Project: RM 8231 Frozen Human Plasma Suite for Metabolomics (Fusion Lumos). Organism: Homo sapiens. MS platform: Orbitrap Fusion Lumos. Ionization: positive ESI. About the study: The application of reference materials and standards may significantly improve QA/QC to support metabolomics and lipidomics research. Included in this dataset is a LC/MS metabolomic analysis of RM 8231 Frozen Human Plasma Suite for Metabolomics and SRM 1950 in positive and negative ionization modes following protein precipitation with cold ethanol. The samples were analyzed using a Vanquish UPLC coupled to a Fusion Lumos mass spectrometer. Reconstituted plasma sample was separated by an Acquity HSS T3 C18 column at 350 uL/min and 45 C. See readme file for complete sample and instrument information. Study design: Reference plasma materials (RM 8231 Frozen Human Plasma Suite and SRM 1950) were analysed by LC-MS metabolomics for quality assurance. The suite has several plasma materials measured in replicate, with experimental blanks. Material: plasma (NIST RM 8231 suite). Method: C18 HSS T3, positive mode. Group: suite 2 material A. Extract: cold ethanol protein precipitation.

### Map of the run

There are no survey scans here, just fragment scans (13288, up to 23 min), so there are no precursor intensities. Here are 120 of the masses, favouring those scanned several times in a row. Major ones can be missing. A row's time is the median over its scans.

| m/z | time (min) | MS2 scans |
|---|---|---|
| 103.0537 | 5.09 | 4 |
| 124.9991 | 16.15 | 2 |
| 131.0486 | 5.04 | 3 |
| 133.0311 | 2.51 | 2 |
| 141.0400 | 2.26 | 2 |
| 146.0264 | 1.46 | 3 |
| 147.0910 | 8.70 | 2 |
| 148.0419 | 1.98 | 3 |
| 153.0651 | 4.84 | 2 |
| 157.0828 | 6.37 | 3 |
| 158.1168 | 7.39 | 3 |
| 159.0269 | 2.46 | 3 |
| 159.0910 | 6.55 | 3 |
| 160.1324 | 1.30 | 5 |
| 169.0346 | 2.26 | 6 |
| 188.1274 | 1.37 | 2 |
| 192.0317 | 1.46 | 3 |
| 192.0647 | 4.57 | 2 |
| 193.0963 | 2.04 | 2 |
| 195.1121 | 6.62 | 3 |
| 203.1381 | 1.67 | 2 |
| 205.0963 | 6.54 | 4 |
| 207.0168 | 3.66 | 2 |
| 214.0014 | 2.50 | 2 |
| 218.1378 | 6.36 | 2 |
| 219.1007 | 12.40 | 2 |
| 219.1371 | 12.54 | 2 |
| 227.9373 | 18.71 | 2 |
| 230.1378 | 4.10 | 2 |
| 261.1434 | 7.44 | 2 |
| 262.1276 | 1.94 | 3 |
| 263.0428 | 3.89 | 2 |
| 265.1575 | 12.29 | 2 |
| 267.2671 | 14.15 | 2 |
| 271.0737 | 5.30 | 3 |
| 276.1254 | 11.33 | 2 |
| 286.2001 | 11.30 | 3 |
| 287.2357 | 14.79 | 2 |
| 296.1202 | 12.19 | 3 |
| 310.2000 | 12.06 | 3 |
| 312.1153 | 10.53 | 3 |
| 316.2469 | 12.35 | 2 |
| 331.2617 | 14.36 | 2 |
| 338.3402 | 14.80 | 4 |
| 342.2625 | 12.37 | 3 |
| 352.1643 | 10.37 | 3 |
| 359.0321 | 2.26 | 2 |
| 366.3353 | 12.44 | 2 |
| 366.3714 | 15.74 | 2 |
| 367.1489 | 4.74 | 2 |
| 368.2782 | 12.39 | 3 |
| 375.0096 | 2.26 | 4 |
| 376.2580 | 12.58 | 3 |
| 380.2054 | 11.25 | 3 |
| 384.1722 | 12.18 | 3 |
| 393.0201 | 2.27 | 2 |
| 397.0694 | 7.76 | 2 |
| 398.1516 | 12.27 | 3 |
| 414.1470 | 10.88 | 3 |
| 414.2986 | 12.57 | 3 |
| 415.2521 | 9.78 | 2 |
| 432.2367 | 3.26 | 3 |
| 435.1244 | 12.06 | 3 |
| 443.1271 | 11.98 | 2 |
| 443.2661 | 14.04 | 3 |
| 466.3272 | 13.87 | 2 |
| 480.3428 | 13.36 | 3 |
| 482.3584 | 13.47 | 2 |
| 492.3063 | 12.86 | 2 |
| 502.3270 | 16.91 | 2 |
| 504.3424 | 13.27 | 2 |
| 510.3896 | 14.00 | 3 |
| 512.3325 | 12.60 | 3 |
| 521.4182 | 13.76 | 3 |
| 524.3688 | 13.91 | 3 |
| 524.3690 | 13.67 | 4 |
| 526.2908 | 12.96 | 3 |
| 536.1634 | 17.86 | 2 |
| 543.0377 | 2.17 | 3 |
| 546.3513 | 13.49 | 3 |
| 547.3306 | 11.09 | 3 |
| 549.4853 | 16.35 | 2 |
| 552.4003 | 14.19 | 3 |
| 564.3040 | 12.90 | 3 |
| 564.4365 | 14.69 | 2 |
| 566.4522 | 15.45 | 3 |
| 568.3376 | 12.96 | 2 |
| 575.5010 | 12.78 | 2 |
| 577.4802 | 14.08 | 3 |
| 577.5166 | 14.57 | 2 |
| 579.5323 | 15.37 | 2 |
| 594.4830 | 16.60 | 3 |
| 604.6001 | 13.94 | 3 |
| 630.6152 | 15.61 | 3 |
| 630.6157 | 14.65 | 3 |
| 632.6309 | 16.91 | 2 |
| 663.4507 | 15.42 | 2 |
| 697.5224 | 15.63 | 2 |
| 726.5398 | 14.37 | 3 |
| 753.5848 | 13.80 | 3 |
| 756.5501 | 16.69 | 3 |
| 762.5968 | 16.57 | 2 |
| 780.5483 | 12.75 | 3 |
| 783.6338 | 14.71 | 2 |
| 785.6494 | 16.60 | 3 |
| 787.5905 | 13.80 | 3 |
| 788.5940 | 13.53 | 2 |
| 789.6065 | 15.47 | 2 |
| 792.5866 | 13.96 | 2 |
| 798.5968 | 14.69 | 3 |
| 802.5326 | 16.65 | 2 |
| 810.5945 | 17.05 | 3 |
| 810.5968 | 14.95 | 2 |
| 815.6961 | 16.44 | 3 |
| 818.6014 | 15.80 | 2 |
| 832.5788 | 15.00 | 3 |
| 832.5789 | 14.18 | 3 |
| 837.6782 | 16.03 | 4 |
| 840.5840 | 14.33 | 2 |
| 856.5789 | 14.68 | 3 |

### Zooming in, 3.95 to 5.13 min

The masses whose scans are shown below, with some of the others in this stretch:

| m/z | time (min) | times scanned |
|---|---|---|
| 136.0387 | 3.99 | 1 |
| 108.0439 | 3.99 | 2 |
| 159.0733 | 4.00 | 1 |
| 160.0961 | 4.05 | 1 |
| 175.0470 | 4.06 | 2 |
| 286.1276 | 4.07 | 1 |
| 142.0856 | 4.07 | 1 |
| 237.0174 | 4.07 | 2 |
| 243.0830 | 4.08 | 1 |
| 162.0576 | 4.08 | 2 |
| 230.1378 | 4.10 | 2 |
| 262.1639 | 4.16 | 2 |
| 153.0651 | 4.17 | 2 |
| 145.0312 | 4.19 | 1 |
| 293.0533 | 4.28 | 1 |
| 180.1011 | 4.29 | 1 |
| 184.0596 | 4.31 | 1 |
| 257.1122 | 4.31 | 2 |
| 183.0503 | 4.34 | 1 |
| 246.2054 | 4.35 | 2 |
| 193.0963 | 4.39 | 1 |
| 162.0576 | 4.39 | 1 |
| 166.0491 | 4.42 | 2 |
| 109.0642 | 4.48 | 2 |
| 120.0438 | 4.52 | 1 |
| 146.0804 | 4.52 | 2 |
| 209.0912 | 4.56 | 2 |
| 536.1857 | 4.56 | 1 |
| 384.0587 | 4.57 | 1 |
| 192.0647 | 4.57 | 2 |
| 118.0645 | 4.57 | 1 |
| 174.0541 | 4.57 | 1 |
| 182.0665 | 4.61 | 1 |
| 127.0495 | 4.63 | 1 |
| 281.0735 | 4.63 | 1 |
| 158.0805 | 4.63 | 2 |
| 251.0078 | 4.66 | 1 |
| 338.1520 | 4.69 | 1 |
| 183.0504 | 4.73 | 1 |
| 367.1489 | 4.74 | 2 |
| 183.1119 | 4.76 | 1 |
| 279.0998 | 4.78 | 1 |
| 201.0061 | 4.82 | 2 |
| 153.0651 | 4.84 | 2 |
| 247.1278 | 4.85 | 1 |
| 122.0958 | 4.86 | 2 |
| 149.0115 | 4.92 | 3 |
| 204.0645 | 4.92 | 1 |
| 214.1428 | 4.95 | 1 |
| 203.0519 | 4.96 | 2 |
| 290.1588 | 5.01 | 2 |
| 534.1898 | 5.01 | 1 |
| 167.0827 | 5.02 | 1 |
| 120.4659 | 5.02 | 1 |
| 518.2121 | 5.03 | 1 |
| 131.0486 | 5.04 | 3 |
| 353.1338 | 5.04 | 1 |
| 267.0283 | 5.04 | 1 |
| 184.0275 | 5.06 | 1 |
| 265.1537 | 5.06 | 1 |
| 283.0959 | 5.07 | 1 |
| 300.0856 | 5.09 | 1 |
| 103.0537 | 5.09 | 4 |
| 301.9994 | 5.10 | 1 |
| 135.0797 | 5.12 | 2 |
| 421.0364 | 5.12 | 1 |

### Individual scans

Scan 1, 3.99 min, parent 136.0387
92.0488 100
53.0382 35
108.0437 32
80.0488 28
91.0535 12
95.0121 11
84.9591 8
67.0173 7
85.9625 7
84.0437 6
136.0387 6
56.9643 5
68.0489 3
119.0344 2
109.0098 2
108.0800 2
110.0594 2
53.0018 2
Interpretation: Ion formula C7H6NO2+; adduct and structure open. Estimated probability 1.00.
Fragment ions: 136.0387 precursor | 108.0437 C6H6NO+ (CO lost) | 95.0121 C5H3O2+ (C2H3N lost) | 92.0488 C6H6N+ (CO2 lost) | 80.0488 C5H6N+ (C2O2 lost) | 67.0173 C4H3O+ (C3H3NO lost) | 53.0382 C4H5+ (C3HNO2 lost)
Chance of each structure for C7H7NO3 [M+H-H2O]+: 1-methyl-4-oxopyridine-3-carboxylic acid, Cn1ccc(=O)c(C(=O)O)c1: 0.10 | other: 0.90

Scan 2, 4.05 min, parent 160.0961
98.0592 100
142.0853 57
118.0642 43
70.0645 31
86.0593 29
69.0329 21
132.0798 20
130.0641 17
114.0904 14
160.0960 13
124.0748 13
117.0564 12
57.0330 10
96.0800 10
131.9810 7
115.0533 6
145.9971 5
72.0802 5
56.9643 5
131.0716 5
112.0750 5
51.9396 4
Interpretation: C7H14NO3+; most likely C7H13NO3 as [M+H]+. No structure assigned. Estimated probability 0.99.
Fragment ions: 160.0960 precursor | 142.0853 C7H12NO2+ (H2O lost) | 124.0748 C7H10NO+ (2 H2O lost) | 114.0904 C6H12NO+ (CH2O2 lost) | 112.0750 C6H10NO+ (CH4O2 lost) | 98.0592 C5H8NO+ (C2H6O2 lost) | 96.0800 C6H10N+ (CH2O2 + H2O lost) | 86.0593 C4H8NO+ (C3H6O2 lost) | 72.0802 C4H10N+ (C3H4O3 lost) | 70.0645 C4H8N+ (C3H6O3 lost) | 69.0329 C4H5O+ (C3H9NO2 lost) | 57.0330 C3H5O+
Chance of each structure for C7H13NO3 [M+H]+: 1-(2,3-dihydroxypropyl)pyrrolidin-2-one, O=C1CCCN1CC(O)CO (in silico): 0.15 | 2-(2-hydroxypropyl)oxazinan-6-one, CC(O)CN1CCCC(=O)O1: 0.07 | other: 0.78

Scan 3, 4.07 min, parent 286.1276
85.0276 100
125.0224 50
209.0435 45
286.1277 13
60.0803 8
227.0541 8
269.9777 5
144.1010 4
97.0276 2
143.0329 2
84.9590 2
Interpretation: Ion formula C13H20NO6+; adduct and structure open. Estimated probability 0.99.
Fragment ions: 286.1277 precursor | 227.0541 C10H11O6+ (C3H9N lost) | 209.0435 C10H9O5+ | 144.1010 C7H14NO2+ | 125.0224 C6H5O3+ | 85.0276 C4H5O2+ | 60.0803 C3H10N+

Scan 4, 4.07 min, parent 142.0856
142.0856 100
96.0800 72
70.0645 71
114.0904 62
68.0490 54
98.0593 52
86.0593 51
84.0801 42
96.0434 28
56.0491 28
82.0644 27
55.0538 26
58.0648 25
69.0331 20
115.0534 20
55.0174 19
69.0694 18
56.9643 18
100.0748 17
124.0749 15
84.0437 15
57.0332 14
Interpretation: Ion formula C7H12NO2+; adduct and structure open. Possibly formed in the source. Estimated probability 0.99.
Fragment ions: 142.0856 precursor | 124.0749 C7H10NO+ (H2O lost) | 114.0904 C6H12NO+ (CO lost) | 100.0748 C5H10NO+ (C2H2O lost) | 98.0593 C5H8NO+ (C2H4O lost) | 96.0800 C6H10N+ (CH2O2 lost) | 96.0434 C5H6NO+ (C2H6O lost) | 86.0593 C4H8NO+ (C3H4O lost) | 84.0801 C5H10N+ (C2H2O2 lost) | 84.0437 C4H6NO+ (C3H6O lost) | 82.0644 C5H8N+ (C2H4O2 lost) | 70.0645 C4H8N+ (C3H4O2 lost) | 69.0694 C5H9+ (C2H3NO2 lost) | 69.0331 C4H5O+ (C3H7NO lost) | 68.0490 C4H6N+ (C3H6O2 lost) | 58.0648 C3H8N+ (C4H4O2 lost) | 57.0332 C3H5O+ (C4H7NO lost) | 56.0491 C3H6N+ (C4H6O2 lost) | 55.0538 C4H7+ (C3H5NO2 lost) | 55.0174 C3H3O+ (C4H9NO lost)

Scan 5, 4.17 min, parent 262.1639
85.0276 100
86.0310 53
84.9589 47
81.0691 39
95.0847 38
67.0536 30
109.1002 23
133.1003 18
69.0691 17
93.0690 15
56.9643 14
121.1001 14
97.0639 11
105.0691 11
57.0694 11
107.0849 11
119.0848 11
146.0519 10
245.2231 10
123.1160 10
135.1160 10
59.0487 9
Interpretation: Level 3: CAR 5:0;O | C12H23NO5 | [M+H]+. The places of the oxygens and of any double bond are not determined.
Fragment ions: 135.1160 C10H15+ | 133.1003 C10H13+ | 123.1160 C9H15+ | 121.1001 C9H13+ | 119.0848 C9H11+ | 109.1002 C8H13+ | 107.0849 C8H11+ | 105.0691 C8H9+ | 97.0639 C6H9O+ | 95.0847 C7H11+ | 93.0690 C7H9+ | 85.0276 C4H5O2+ | 81.0691 C6H9+ | 69.0691 C5H9+ | 67.0536 C5H7+ | 59.0487 C3H7O+ | 57.0694 C4H9+

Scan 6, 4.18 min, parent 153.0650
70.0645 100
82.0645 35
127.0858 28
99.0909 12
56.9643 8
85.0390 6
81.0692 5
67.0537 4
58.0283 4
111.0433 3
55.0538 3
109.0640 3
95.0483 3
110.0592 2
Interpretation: Ion formula C7H9N2O2+; adduct and structure open. Estimated probability 0.99.
Fragment ions: 85.0390 C3H5N2O+ (C4H4O lost) | 82.0645 C5H8N+ (C2HNO2 lost) | 81.0692 C6H9+ (CN2O2 lost) | 70.0645 C4H8N+ (C3HNO2 lost) | 67.0537 C5H7+ (C2H2N2O2 lost) | 58.0283 C2H4NO+ (C5H5NO lost)

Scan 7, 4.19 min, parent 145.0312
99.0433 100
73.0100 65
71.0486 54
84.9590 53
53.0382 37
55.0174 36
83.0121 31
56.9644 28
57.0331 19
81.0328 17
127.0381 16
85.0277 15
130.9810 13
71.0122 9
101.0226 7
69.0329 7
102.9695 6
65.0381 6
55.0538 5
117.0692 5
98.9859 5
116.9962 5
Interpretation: Ion formula C6H9O2S+; adduct and structure open. This ion alone may not settle the call. Estimated probability 0.93.
Fragment ions: 99.0433 C5H7O2+ (CH2S lost) | 85.0277 C4H5O2+ (C2H4S lost) | 83.0121 C4H3O2+ (C2H6S lost) | 81.0328 C5H5O+ (CH4OS lost) | 73.0100 C3H5S+ (C3H4O2 lost) | 71.0486 C4H7O+ (C2H2OS lost) | 71.0122 C3H3O2+ (C3H6S lost) | 69.0329 C4H5O+ (C2H4OS lost) | 65.0381 C5H5+ (CH4O2S lost) | 57.0331 C3H5O+ (C3H4OS lost) | 55.0538 C4H7+ (C2H2O2S lost) | 55.0174 C3H3O+ (C3H6OS lost) | 53.0382 C4H5+ (C2H4O2S lost)

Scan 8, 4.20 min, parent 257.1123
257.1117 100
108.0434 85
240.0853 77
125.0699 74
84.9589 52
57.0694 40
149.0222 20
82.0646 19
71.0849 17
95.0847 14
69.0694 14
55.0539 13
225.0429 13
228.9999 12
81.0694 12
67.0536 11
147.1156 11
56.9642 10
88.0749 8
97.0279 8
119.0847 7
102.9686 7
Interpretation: C11H17N2O5+; most likely C11H16N2O5 as [M+H]+. No structure assigned. Estimated probability 0.80.
Fragment ions: 257.1117 precursor | 240.0853 C11H14NO5+ (NH3 lost) | 149.0222 C8H5O3+ | 125.0699 C6H9N2O+ | 119.0847 C9H11+ | 108.0434 C6H6NO+ | 97.0279 C5H5O2+ | 95.0847 C7H11+ | 88.0749 C4H10NO+ | 82.0646 C5H8N+ | 81.0694 C6H9+ | 71.0849 C5H11+ | 69.0694 C5H9+ | 67.0536 C5H7+ | 57.0694 C4H9+ | 55.0539 C4H7+
Chance of each structure for C11H16N2O5 [M+H]+: 1-(beta-Ribofuranosyl)-1,4-dihydronicotinamide, NC(=O)C1=CN(C2OC(CO)C(O)C2O)C=CC1: 0.39 | NC(=O)C1=CN(C2OC(CO)C(O)C2O)CC=C1: 0.16 | NC(=O)C1=CC=CN(C2OC(CO)C(O)C2O)C1: 0.13 | other: 0.32

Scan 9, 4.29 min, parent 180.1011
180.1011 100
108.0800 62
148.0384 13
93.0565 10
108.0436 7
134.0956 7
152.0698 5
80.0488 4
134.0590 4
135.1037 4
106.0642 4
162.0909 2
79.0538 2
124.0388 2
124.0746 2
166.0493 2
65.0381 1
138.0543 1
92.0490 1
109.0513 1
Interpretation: C10H14NO2+; most likely C10H13NO2 as [M+H]+. No structure assigned. Estimated probability 0.88.
Fragment ions: 180.1011 precursor | 152.0698 C8H10NO2+ (C2H4 lost) | 134.0956 C9H12N+ (CH2O2 lost) | 134.0590 C8H8NO+ (C2H6O lost) | 108.0800 C7H10N+ (C3H4O2 lost) | 108.0436 C6H6NO+ (C4H8O lost) | 106.0642 C7H8N+ (C3H6O2 lost) | 93.0565 C6H7N+• | 80.0488 C5H6N+

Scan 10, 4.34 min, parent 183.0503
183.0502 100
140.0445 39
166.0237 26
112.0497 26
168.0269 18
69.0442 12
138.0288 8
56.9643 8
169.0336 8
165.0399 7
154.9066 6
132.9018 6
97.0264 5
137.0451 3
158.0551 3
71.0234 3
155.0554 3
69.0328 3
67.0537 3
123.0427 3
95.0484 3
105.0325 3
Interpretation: C6H7N4O3+; most likely C6H6N4O3 as [M+H]+. No structure assigned. Estimated probability 1.00.
Fragment ions: 183.0502 precursor | 169.0336 C5H5N4O3+ (CH2 lost) | 168.0269 C5H4N4O3+• | 166.0237 C6H4N3O3+ (NH3 lost) | 165.0399 C6H5N4O2+ (H2O lost) | 155.0554 C5H7N4O2+ (CO lost) | 140.0445 C5H6N3O2+ (HNCO lost) | 138.0288 C5H4N3O2+ (CH3NO lost) | 137.0451 C5H5N4O+ (CH2O2 lost) | 112.0497 C4H6N3O+ (C2HNO2 lost) | 97.0264 C3H3N3O+• | 71.0234 C2H3N2O+ | 69.0442 C3H5N2+ | 69.0328 C4H5O+
Chance of each structure for C6H6N4O3 [M+H]+: 7-Methyluric acid, Cn1c(=O)[nH]c2[nH]c(=O)[nH]c(=O)c21: 0.46 | 8-methoxy-3,7-dihydropurine-2,6-dione, COc1nc2[nH]c(=O)[nH]c(=O)c2[nH]1: 0.11 | 7-methoxy-3H-purine-2,6-dione, COn1cnc2[nH]c(=O)[nH]c(=O)c21: 0.04 | 2-methoxy-7,9-dihydro-1H-purine-6,8-dione, COc1nc2[nH]c(=O)[nH]c2c(=O)[nH]1: 0.04 | COc1[nH]c(=O)nc2[nH]c(=O)[nH]c12 (in silico): 0.03 | other: 0.32

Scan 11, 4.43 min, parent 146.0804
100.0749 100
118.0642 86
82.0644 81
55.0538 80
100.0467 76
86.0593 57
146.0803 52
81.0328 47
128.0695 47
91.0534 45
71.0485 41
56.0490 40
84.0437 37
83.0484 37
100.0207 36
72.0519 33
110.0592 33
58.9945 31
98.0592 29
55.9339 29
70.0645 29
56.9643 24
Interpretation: Ion formula C6H12NO3+; adduct and structure open. Estimated probability 0.95.
Fragment ions: 146.0803 precursor | 128.0695 C6H10NO2+ (H2O lost) | 110.0592 C6H8NO+ (2 H2O lost) | 100.0749 C5H10NO+ (CH2O2 lost) | 98.0592 C5H8NO+ (CH4O2 lost) | 86.0593 C4H8NO+ (C2H4O2 lost) | 84.0437 C4H6NO+ (C2H6O2 lost) | 83.0484 C5H7O+ (CH5NO2 lost) | 82.0644 C5H8N+ (CH2O2 + H2O lost) | 81.0328 C5H5O+ | 71.0485 C4H7O+ (C2H5NO2 lost) | 70.0645 C4H8N+ (C2H4O3 lost) | 56.0490 C3H6N+ (C3H6O3 lost) | 55.0538 C4H7+ (C2H5NO3 lost)

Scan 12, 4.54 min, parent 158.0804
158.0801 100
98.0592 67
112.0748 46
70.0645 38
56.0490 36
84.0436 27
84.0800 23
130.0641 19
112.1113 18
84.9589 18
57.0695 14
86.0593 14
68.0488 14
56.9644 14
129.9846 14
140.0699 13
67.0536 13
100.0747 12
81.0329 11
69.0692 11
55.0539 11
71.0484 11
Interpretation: Ion formula C7H12NO3+; adduct and structure open. Estimated probability 0.97.
Fragment ions: 158.0801 precursor | 140.0699 C7H10NO2+ (H2O lost) | 112.0748 C6H10NO+ (CH2O2 lost) | 100.0747 C5H10NO+ (C2H2O2 lost) | 98.0592 C5H8NO+ (C2H4O2 lost) | 86.0593 C4H8NO+ (C3H4O2 lost) | 84.0800 C5H10N+ (C2H2O3 lost) | 84.0436 C4H6NO+ (C3H6O2 lost) | 81.0329 C5H5O+ (C2H7NO2 lost) | 71.0484 C4H7O+ (C3H5NO2 lost) | 70.0645 C4H8N+ (C3H4O3 lost) | 69.0692 C5H9+ (C2H3NO3 lost) | 68.0488 C4H6N+ (C3H6O3 lost) | 67.0536 C5H7+ (C2H5NO3 lost) | 57.0695 C4H9+ | 56.0490 C3H6N+ | 55.0539 C4H7+

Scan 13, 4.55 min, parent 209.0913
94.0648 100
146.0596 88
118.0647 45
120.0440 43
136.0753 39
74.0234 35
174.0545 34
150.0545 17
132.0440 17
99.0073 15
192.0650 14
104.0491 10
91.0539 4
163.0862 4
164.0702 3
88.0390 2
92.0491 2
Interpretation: Putatively Kynurenine (C10H12N2O3, [M+H]+): Nc1ccccc1C(=O)CC(N)C(=O)O. Class: Organic oxygen compounds / Organooxygen compounds.
Fragment ions: 192.0650 C10H10NO3+ (NH3 lost) | 174.0545 C10H8NO2+ (H2O + NH3 lost) | 164.0702 C9H10NO2+ (CH3NO lost) | 150.0545 C8H8NO2+ (C2H5NO lost) | 146.0596 C9H8NO+ (CH5NO2 lost) | 136.0753 C8H10NO+ (C2H3NO2 lost) | 132.0440 C8H6NO+ (C2H7NO2 lost) | 120.0440 C7H6NO+ (C3H7NO2 lost) | 118.0647 C8H8N+ (C2H5NO3 lost) | 104.0491 C7H6N+ | 99.0073 C4H3O3+ | 94.0648 C6H8N+ | 74.0234 C2H4NO2+

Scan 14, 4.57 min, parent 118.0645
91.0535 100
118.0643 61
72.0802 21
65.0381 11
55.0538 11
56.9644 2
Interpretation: Ion formula C8H8N+; adduct and structure open. Estimated probability 1.00.
Fragment ions: 118.0643 precursor | 91.0535 C7H7+ (HCN lost) | 65.0381 C5H5+ (C3H3N lost)

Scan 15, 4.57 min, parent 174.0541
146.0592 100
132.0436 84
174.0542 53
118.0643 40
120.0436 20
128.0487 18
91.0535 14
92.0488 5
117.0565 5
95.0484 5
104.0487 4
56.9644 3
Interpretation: Ion formula C10H8NO2+; adduct and structure open. Possibly formed in the source. Estimated probability 1.00.
Fragment ions: 174.0542 precursor | 146.0592 C9H8NO+ (CO lost) | 132.0436 C8H6NO+ (C2H2O lost) | 128.0487 C9H6N+ (CH2O2 lost) | 120.0436 C7H6NO+ (C3H2O lost) | 118.0643 C8H8N+ (C2O2 lost) | 92.0488 C6H6N+ (C4H2O2 lost) | 91.0535 C7H7+ (C3HNO2 lost)

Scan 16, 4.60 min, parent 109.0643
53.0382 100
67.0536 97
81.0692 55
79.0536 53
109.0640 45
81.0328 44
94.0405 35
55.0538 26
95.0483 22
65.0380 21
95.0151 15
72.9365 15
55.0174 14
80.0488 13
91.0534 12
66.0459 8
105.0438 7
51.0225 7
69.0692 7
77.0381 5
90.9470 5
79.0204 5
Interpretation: C7H9O+; most likely C7H8O as [M+H]+. No structure assigned. Estimated probability 0.89.
Fragment ions: 109.0640 precursor | 95.0483 C6H7O+ (CH2 lost) | 94.0405 C6H6O+• | 91.0534 C7H7+ (H2O lost) | 81.0692 C6H9+ (CO lost) | 81.0328 C5H5O+ (C2H4 lost) | 79.0536 C6H7+ (CH2O lost) | 77.0381 C6H5+ (CH4O lost) | 67.0536 C5H7+ (C2H2O lost) | 65.0380 C5H5+ (C2H4O lost) | 55.0538 C4H7+ (C3H2O lost) | 55.0174 C3H3O+ (C4H6 lost) | 53.0382 C4H5+ (C3H4O lost) | 51.0225 C4H3+ (C3H6O lost)

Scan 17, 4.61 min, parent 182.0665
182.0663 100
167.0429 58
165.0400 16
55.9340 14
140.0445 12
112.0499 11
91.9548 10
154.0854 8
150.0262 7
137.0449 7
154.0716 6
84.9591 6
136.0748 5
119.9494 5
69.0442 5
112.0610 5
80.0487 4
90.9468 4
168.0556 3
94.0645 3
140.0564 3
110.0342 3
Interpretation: C6H8N5O2+; most likely C6H7N5O2 as [M+H]+. No structure assigned. Estimated probability 0.99.
Fragment ions: 182.0663 precursor | 167.0429 C5H5N5O2+• | 165.0400 C6H5N4O2+ (NH3 lost) | 154.0716 C5H8N5O+ (CO lost) | 140.0445 C5H6N3O2+ (CH2N2 lost) | 137.0449 C5H5N4O+ (CH3NO lost) | 112.0499 C4H6N3O+ (C2H2N2O lost) | 110.0342 C4H4N3O+ (C2H4N2O lost) | 69.0442 C3H5N2+
Chance of each structure for C6H7N5O2 [M+H]+: 2-imino-7-methyl-3H-purine-6,8-diol, Cn1c(=O)[nH]c2[nH]c(N)nc(=O)c21: 0.10 | other: 0.90

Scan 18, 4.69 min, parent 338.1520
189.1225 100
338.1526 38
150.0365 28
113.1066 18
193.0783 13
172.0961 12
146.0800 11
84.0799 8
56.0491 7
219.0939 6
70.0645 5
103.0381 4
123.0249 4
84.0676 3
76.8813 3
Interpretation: C16H24N3O3S+; most likely C16H23N3O3S as [M+H]+. No structure assigned. Estimated probability 0.95.
Fragment ions: 338.1526 precursor | 219.0939 C12H15N2S+ | 193.0783 C10H13N2S+ | 189.1225 C8H17N2O3+ | 172.0961 C8H14NO3+ | 150.0365 C8H8NS+ | 146.0800 C6H12NO3+ | 113.1066 C6H13N2+ | 103.0381 C4H7O3+ | 84.0799 C5H10N+ | 70.0645 C4H8N+ | 56.0491 C3H6N+

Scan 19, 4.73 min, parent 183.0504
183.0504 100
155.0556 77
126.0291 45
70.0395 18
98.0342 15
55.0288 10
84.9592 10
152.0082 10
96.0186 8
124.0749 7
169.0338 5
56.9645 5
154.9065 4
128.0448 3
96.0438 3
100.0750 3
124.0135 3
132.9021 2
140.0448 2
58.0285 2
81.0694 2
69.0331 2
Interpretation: [M+H]+ of 1-methyluric acid (C6H6N4O3); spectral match. O=c1[nH]c2[nH]c(=O)n(C)c(=O)c2[nH]1. Compound class: Organoheterocyclic compounds > Imidazopyrimidines.
Fragment ions: 183.0504 precursor | 155.0556 C5H7N4O2+ (CO lost) | 140.0448 C5H6N3O2+ (HNCO lost) | 128.0448 C4H6N3O2+ (C2HNO lost) | 126.0291 C4H4N3O2+ (C2H3NO lost) | 124.0135 C4H2N3O2+ (C2H5NO lost) | 98.0342 C3H4N3O+ (C3H3NO2 lost) | 96.0186 C3H2N3O+ (C3H5NO2 lost) | 58.0285 C2H4NO+ | 55.0288 C2H3N2+

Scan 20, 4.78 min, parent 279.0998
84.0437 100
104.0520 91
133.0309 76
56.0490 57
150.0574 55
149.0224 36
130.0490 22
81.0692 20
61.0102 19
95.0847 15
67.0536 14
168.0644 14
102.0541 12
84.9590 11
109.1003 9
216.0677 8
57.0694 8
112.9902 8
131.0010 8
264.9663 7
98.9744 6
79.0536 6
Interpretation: Tentative: gamma-Glutamylmethionine (C10H18N2O5S, [M+H]+), CSCCC(N=C(O)CCC(N)C(=O)O)C(=O)O, or a close isomer. Class: Organic acids and derivatives / Carboxylic acids and derivatives.
Fragment ions: 168.0644 C8H10NO3+ | 150.0574 C5H12NO2S+ | 149.0224 C8H5O3+ | 133.0309 C5H9O2S+ | 130.0490 C5H8NO3+ | 104.0520 C4H10NS+ | 102.0541 C4H8NO2+ | 84.0437 C4H6NO+ | 61.0102 C2H5S+ | 56.0490 C3H6N+

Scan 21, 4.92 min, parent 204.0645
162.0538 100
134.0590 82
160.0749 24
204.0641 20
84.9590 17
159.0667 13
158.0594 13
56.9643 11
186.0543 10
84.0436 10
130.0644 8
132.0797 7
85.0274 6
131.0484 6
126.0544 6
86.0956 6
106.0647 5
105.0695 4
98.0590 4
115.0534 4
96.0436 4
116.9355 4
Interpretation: Ion formula C11H10NO3+; adduct and structure open. Estimated probability 1.00.
Fragment ions: 204.0641 precursor | 186.0543 C11H8NO2+ (H2O lost) | 162.0538 C9H8NO2+ (C2H2O lost) | 160.0749 C10H10NO+ (CO2 lost) | 159.0667 C10H9NO+• | 158.0594 C10H8NO+ (CH2O2 lost) | 134.0590 C8H8NO+ (C3H2O2 lost) | 132.0797 C9H10N+ (C2O3 lost) | 131.0484 C9H7O+ (C2H3NO2 lost) | 130.0644 C9H8N+ (C2H2O3 lost) | 115.0534 C9H7+ (C2H3NO3 lost) | 106.0647 C7H8N+ (C4H2O3 lost) | 105.0695 C8H9+ (C3HNO3 lost) | 85.0274 C4H5O2+ | 84.0436 C4H6NO+

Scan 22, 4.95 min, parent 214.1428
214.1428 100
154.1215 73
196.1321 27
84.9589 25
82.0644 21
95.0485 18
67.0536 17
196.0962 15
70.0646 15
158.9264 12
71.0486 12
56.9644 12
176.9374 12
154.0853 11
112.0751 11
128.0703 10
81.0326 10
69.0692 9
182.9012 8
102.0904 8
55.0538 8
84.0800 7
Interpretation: Ion formula C11H20NO3+; adduct and structure open. Estimated probability 0.97.
Fragment ions: 214.1428 precursor | 196.1321 C11H18NO2+ (H2O lost) | 154.1215 C9H16NO+ (C2H4O2 lost) | 154.0853 C8H12NO2+ (C3H8O lost) | 128.0703 C6H10NO2+ (C5H10O lost) | 112.0751 C6H10NO+ | 102.0904 C5H12NO+ | 95.0485 C6H7O+ | 84.0800 C5H10N+ | 82.0644 C5H8N+ | 81.0326 C5H5O+ | 71.0486 C4H7O+ | 70.0646 C4H8N+ | 69.0692 C5H9+ | 67.0536 C5H7+ | 55.0538 C4H7+

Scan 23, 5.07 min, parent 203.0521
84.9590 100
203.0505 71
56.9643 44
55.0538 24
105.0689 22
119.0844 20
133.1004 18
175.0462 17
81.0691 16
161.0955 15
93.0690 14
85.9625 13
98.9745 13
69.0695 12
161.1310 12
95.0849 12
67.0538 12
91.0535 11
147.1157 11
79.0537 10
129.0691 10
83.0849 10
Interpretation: Best ion formula, uncertain: C6H12NaO6+. This spectrum alone may not be enough to confirm it. Some main peaks are unassigned, so the spectrum may be mixed.

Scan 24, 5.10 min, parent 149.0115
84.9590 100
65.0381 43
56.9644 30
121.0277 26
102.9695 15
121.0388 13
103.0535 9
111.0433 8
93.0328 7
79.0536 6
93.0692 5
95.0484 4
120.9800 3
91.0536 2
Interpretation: Mass differences fit C2H6O to 102.9695.

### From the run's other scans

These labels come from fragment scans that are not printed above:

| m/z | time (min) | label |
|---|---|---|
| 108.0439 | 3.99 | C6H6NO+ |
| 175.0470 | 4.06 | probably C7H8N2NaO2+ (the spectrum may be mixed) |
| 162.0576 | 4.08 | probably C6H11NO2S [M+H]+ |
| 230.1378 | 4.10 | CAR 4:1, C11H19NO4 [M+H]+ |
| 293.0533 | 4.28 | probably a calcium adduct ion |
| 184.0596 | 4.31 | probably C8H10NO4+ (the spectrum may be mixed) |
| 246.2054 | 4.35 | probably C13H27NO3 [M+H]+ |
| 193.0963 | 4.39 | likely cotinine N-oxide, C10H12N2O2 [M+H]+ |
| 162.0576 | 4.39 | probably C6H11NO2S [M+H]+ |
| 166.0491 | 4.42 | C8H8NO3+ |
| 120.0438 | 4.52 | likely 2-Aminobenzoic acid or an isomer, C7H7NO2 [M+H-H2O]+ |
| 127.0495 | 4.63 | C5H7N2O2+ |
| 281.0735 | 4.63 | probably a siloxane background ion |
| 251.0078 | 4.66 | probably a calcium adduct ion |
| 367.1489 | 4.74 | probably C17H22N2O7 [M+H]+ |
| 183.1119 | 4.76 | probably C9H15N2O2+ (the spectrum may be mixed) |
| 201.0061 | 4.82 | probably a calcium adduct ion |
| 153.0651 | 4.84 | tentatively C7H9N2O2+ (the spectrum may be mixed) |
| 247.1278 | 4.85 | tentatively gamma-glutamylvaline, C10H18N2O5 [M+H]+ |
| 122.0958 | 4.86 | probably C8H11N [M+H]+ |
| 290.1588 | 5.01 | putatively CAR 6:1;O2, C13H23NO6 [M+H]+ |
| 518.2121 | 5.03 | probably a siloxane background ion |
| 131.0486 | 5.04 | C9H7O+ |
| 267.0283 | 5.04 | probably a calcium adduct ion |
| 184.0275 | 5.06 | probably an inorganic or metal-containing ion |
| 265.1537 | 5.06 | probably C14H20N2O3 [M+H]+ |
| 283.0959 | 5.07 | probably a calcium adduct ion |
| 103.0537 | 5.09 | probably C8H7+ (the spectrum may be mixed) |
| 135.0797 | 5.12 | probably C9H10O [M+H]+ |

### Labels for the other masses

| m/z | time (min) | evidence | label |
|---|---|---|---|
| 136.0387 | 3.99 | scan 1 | C7H6NO2+ |
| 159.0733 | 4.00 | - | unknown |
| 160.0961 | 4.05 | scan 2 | probably C7H13NO3 [M+H]+ |
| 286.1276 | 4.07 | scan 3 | C13H20NO6+ |
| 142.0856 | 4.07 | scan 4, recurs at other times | C7H12NO2+ (perhaps background, or a peak's tail) |
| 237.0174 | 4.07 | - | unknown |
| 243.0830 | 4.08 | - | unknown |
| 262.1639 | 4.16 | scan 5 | CAR 5:0;O, C12H23NO5 [M+H]+ |
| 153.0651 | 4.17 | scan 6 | C7H9N2O2+ |
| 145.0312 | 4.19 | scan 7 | probably C6H9O2S+ |
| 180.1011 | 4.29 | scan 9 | probably C10H13NO2 [M+H]+ |
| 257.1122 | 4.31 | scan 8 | probably C11H16N2O5 [M+H]+ |
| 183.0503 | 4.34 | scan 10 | probably C6H6N4O3 [M+H]+ |
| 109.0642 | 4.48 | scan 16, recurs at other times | probably C7H8O [M+H]+ (perhaps background, or a peak's tail) |
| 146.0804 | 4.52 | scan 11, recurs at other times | C6H12NO3+ (perhaps background, or a peak's tail) |
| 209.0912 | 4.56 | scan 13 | putatively Kynurenine, C10H12N2O3 [M+H]+ |
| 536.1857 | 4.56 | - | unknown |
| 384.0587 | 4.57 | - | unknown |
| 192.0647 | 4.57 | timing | probably [M+H-NH3]+ of the molecule that gives 209.0912 (putatively Kynurenine) |
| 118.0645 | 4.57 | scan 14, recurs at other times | C8H8N+ (perhaps background, or a peak's tail) |
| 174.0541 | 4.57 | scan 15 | C10H8NO2+ |
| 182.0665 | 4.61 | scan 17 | probably C6H7N5O2 [M+H]+ |
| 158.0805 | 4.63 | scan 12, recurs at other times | C7H12NO3+ (perhaps background, or a peak's tail) |
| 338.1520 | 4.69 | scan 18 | probably C16H23N3O3S [M+H]+ |
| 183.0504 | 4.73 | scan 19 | putatively 1-methyluric acid, C6H6N4O3 [M+H]+ |
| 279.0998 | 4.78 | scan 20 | tentatively gamma-Glutamylmethionine or an isomer, C10H18N2O5S [M+H]+ |
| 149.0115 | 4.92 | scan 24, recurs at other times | unknown (perhaps background, or a peak's tail) |
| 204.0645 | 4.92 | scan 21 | C11H10NO3+ |
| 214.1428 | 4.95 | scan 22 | C11H20NO3+ |
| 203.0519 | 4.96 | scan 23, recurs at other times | tentatively C6H12NaO6+ (the spectrum may be mixed) (perhaps background, or a peak's tail) |
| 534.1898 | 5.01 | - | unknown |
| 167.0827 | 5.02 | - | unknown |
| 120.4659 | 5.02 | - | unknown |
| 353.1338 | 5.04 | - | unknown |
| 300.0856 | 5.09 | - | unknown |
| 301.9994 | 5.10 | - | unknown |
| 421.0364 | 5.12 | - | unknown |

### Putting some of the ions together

- At 4.56 min, 2 masses probably come from one molecule, putatively Kynurenine (C10H12N2O3): 209.0912 [M+H]+ and 192.0647 [M+H-NH3]+.